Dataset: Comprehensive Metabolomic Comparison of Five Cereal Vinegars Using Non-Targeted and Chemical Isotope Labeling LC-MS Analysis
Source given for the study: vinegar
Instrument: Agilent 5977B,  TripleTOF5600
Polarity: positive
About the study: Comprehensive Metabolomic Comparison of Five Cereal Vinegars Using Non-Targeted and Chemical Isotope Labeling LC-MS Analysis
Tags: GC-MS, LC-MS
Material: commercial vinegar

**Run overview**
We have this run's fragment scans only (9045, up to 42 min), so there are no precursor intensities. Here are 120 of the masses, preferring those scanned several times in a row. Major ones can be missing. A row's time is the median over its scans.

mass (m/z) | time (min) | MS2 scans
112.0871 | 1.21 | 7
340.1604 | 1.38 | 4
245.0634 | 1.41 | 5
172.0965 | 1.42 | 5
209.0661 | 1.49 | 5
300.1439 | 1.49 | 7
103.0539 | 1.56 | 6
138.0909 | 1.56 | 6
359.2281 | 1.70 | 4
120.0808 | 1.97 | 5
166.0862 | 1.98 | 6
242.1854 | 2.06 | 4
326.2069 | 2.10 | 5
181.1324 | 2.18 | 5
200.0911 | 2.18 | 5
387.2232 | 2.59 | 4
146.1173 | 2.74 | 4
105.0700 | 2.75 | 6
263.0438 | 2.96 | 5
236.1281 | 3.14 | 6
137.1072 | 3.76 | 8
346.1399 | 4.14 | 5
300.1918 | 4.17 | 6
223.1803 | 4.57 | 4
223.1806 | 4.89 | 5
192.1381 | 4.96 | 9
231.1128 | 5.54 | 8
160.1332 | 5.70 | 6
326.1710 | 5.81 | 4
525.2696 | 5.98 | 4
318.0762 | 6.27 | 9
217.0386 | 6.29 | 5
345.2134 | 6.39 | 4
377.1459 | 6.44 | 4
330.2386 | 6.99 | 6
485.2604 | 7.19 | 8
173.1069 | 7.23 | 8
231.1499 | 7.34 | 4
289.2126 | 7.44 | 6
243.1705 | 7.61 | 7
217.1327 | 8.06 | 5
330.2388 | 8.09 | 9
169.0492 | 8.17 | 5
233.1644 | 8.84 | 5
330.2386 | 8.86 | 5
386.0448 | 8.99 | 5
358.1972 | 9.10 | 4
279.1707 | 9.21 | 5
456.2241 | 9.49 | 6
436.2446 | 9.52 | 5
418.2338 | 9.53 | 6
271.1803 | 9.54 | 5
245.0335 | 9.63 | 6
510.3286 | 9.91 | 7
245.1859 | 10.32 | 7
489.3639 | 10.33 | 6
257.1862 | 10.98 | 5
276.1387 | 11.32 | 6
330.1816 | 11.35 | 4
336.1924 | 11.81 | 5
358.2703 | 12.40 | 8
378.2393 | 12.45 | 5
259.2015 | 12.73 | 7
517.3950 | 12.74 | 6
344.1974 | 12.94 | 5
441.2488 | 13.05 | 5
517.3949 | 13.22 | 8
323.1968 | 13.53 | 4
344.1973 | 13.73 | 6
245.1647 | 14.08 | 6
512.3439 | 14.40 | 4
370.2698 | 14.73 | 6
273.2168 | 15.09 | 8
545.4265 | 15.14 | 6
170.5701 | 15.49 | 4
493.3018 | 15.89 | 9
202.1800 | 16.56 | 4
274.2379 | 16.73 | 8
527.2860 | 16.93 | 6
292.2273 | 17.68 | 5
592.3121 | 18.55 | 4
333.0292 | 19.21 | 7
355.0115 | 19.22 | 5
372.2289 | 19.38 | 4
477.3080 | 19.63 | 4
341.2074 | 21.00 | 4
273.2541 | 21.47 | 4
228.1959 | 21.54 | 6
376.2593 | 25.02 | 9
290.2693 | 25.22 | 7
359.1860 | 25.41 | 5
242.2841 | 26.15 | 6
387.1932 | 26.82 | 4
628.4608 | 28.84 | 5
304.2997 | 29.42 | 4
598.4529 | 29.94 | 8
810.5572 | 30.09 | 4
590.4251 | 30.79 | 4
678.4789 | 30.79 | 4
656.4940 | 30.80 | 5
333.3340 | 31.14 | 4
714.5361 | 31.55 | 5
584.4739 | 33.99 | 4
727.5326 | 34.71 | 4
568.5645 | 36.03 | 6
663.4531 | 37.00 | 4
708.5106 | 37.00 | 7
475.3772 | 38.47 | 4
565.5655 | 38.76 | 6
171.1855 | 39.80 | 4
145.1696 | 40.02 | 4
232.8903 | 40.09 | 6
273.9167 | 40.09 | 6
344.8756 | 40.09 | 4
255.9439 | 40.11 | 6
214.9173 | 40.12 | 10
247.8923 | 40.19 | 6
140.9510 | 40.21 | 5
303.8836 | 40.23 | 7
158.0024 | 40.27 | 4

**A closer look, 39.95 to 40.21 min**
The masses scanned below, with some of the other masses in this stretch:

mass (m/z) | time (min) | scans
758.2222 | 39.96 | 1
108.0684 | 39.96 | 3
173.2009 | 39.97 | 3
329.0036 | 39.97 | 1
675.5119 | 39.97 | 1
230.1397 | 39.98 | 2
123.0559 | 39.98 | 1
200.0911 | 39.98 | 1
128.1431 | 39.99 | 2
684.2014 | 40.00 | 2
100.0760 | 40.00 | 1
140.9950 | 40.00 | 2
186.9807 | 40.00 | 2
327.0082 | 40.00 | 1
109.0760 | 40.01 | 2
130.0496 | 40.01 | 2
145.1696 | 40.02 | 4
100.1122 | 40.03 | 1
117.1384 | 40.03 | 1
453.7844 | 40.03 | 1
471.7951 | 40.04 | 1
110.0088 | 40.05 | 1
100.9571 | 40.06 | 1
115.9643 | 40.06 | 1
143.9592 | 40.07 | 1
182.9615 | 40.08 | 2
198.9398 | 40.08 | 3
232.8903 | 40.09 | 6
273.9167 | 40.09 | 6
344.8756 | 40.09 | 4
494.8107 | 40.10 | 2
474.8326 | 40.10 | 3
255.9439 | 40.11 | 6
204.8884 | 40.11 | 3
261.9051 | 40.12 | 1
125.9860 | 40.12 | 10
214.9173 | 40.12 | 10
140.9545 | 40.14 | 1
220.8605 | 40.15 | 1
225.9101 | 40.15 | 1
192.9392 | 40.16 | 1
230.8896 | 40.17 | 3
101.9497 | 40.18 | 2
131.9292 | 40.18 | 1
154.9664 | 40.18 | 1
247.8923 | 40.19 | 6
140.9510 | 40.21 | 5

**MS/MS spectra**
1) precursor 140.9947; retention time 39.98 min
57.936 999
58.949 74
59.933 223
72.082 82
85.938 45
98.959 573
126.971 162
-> Reads as inorganic or metal-containing ion.

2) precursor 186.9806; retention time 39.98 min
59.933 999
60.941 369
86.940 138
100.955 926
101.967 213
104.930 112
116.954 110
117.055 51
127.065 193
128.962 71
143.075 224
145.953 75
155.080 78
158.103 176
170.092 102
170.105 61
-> Reads as inorganic or metal-containing ion.

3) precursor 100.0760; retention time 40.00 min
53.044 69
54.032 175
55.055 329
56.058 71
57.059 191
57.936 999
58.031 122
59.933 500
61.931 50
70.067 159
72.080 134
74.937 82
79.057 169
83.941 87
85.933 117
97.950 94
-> Precursor loses CH3NO to 55.055. Best ion formula, uncertain: C5H10NO+. The call may need more than this one scan. Much of the strong signal is not assigned to this ion.

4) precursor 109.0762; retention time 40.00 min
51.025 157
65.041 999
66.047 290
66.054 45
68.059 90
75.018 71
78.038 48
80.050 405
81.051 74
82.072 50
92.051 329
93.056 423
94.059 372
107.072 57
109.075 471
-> Ion C6H9N2+, likely [M+H]+ of C6H8N2; structure open.

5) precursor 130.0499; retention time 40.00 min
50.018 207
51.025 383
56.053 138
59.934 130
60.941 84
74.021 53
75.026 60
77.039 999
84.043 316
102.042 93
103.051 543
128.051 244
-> Composition C5H8NO3+; not identified further. Much of the strong signal is not assigned to this ion.

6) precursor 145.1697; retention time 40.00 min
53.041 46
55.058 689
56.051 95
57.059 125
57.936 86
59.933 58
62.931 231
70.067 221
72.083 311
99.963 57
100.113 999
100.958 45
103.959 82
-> Precursor loses C2H7N to 100.113. Ion C8H21N2+, likely [M+H]+ of C8H20N2; structure open. Much of the strong signal is not assigned to this ion.

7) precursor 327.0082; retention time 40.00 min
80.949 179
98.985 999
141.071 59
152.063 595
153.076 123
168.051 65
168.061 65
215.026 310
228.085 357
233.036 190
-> Ion C9H19Cl3O4P+, likely [M+H]+ of C9H18Cl3O4P; structure open.

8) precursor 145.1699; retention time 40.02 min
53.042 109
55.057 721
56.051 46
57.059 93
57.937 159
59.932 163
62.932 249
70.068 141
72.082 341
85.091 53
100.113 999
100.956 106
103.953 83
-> Precursor loses C2H7N to 100.113. Ion C8H21N2+, likely [M+H]+ of C8H20N2; structure open. Much of the strong signal is not assigned to this ion.

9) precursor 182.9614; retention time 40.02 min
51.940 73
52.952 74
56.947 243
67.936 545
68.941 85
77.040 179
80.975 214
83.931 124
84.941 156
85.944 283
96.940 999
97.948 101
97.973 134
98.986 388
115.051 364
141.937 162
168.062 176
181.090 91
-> Reads as inorganic or metal-containing ion.

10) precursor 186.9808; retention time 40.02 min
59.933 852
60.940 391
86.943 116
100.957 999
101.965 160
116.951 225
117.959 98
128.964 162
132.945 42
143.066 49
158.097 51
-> Reads as inorganic or metal-containing ion.

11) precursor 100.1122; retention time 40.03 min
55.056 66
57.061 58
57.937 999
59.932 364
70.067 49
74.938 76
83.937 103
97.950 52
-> Composition C6H14N+; not identified further. Possibly formed in the source. Much of the strong signal is not assigned to this ion.

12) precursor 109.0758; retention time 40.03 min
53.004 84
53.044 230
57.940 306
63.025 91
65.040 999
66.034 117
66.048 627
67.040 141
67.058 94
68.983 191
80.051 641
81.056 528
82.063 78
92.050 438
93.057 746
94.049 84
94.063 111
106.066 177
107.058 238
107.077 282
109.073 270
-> Precursor loses NH3 to 92.050. Ion C6H9N2+, likely [M+H]+ of C6H8N2; structure open.

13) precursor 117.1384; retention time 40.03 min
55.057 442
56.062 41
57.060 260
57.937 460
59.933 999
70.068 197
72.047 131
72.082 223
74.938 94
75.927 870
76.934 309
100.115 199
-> Ion C6H17N2+, likely [M+H]+ of C6H16N2; structure open. Much of the strong signal is not assigned to this ion.

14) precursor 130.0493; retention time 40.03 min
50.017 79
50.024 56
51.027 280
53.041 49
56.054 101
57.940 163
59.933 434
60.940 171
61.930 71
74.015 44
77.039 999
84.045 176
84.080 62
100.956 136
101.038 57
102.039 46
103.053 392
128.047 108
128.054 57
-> Precursor loses CH2O2 to 84.045. Composition C5H8NO3+; not identified further. Much of the strong signal is not assigned to this ion.

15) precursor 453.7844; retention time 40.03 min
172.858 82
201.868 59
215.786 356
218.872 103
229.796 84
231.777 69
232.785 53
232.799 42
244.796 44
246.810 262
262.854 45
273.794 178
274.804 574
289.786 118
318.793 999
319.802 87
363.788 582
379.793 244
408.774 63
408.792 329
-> Reads as inorganic or metal-containing ion.

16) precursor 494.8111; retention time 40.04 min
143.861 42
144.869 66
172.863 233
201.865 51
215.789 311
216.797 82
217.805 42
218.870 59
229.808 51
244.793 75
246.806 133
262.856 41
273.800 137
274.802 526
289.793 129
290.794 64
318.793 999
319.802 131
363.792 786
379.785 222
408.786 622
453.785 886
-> Reads as inorganic or metal-containing ion.

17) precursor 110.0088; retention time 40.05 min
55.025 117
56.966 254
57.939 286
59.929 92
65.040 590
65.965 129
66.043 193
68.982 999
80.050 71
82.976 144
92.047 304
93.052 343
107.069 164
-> No confident formula. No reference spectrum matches.

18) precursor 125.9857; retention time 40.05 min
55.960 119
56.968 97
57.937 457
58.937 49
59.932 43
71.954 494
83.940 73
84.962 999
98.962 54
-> Reads as inorganic or metal-containing ion.

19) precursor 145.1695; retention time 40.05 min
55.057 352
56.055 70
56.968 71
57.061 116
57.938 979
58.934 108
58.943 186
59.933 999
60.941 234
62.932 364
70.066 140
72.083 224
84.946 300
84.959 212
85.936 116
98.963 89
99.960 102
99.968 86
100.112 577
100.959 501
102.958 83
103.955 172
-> Precursor loses C2H7N to 100.112. Ion C8H21N2+, likely [M+H]+ of C8H20N2; structure open. Much of the strong signal is not assigned to this ion.

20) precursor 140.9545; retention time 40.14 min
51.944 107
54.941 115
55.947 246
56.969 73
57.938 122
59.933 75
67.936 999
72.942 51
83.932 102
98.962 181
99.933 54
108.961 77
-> Reads as inorganic or metal-containing ion.

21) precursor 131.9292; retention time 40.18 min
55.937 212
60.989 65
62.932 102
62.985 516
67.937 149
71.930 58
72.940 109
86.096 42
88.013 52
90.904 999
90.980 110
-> Reads as inorganic or metal-containing ion.

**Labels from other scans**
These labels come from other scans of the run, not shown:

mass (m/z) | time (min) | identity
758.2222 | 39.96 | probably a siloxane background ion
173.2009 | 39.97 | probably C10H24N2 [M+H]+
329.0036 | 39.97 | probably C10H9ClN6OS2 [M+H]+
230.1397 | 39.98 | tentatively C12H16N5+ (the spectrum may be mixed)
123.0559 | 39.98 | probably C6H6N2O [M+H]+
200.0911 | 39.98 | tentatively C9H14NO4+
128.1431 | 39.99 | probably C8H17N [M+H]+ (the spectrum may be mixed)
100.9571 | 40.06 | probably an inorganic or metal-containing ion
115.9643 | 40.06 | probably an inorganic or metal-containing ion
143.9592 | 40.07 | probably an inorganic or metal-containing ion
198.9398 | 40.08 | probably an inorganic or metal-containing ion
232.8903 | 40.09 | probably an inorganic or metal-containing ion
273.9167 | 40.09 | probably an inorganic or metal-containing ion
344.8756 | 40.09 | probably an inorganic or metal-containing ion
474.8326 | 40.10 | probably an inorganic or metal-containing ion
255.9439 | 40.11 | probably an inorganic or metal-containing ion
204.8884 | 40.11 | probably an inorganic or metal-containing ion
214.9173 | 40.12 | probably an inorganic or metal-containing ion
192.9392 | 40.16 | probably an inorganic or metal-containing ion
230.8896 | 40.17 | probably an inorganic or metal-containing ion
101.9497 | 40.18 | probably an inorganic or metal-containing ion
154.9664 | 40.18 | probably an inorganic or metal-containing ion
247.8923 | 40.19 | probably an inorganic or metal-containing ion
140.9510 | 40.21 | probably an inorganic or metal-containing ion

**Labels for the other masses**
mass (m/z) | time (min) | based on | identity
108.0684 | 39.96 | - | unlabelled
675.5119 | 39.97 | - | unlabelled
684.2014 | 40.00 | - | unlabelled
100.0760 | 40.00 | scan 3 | tentatively C5H10NO+ (the spectrum may be mixed)
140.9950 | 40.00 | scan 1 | probably an inorganic or metal-containing ion
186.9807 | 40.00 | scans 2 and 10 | probably an inorganic or metal-containing ion
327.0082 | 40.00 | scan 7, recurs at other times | probably C9H18Cl3O4P [M+H]+ (perhaps background, or a peak's tail)
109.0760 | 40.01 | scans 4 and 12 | probably C6H8N2 [M+H]+
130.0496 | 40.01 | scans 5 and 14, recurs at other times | probably C5H8NO3+ (the spectrum may be mixed) (perhaps background, or a peak's tail)
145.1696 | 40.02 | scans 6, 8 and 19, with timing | probably [M+NH4]+ of the molecule that gives 128.1431 (C8H17N)
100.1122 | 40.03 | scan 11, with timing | probably [M+H-NH3]+ of the molecule that gives 117.1384 (C6H16N2)
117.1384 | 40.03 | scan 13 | probably C6H16N2 [M+H]+ (the spectrum may be mixed)
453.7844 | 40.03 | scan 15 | probably an inorganic or metal-containing ion
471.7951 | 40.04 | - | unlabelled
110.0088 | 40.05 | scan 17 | unlabelled
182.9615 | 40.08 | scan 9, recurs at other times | probably an inorganic or metal-containing ion (perhaps background, or a peak's tail)
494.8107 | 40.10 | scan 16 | probably an inorganic or metal-containing ion
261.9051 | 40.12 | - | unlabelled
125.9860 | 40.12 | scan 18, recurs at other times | probably an inorganic or metal-containing ion (perhaps background, or a peak's tail)
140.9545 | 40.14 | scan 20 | probably an inorganic or metal-containing ion
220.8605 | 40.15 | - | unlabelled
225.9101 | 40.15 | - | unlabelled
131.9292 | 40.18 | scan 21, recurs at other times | probably an inorganic or metal-containing ion (perhaps background, or a peak's tail)

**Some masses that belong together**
- At 39.99 min, 2 masses probably come from one molecule, C8H17N: 128.1431 [M+H]+ and 145.1696 [M+NH4]+.
- At 40.03 min, 2 masses probably come from one molecule, C6H16N2: 117.1384 [M+H]+ and 100.1122 [M+H-NH3]+.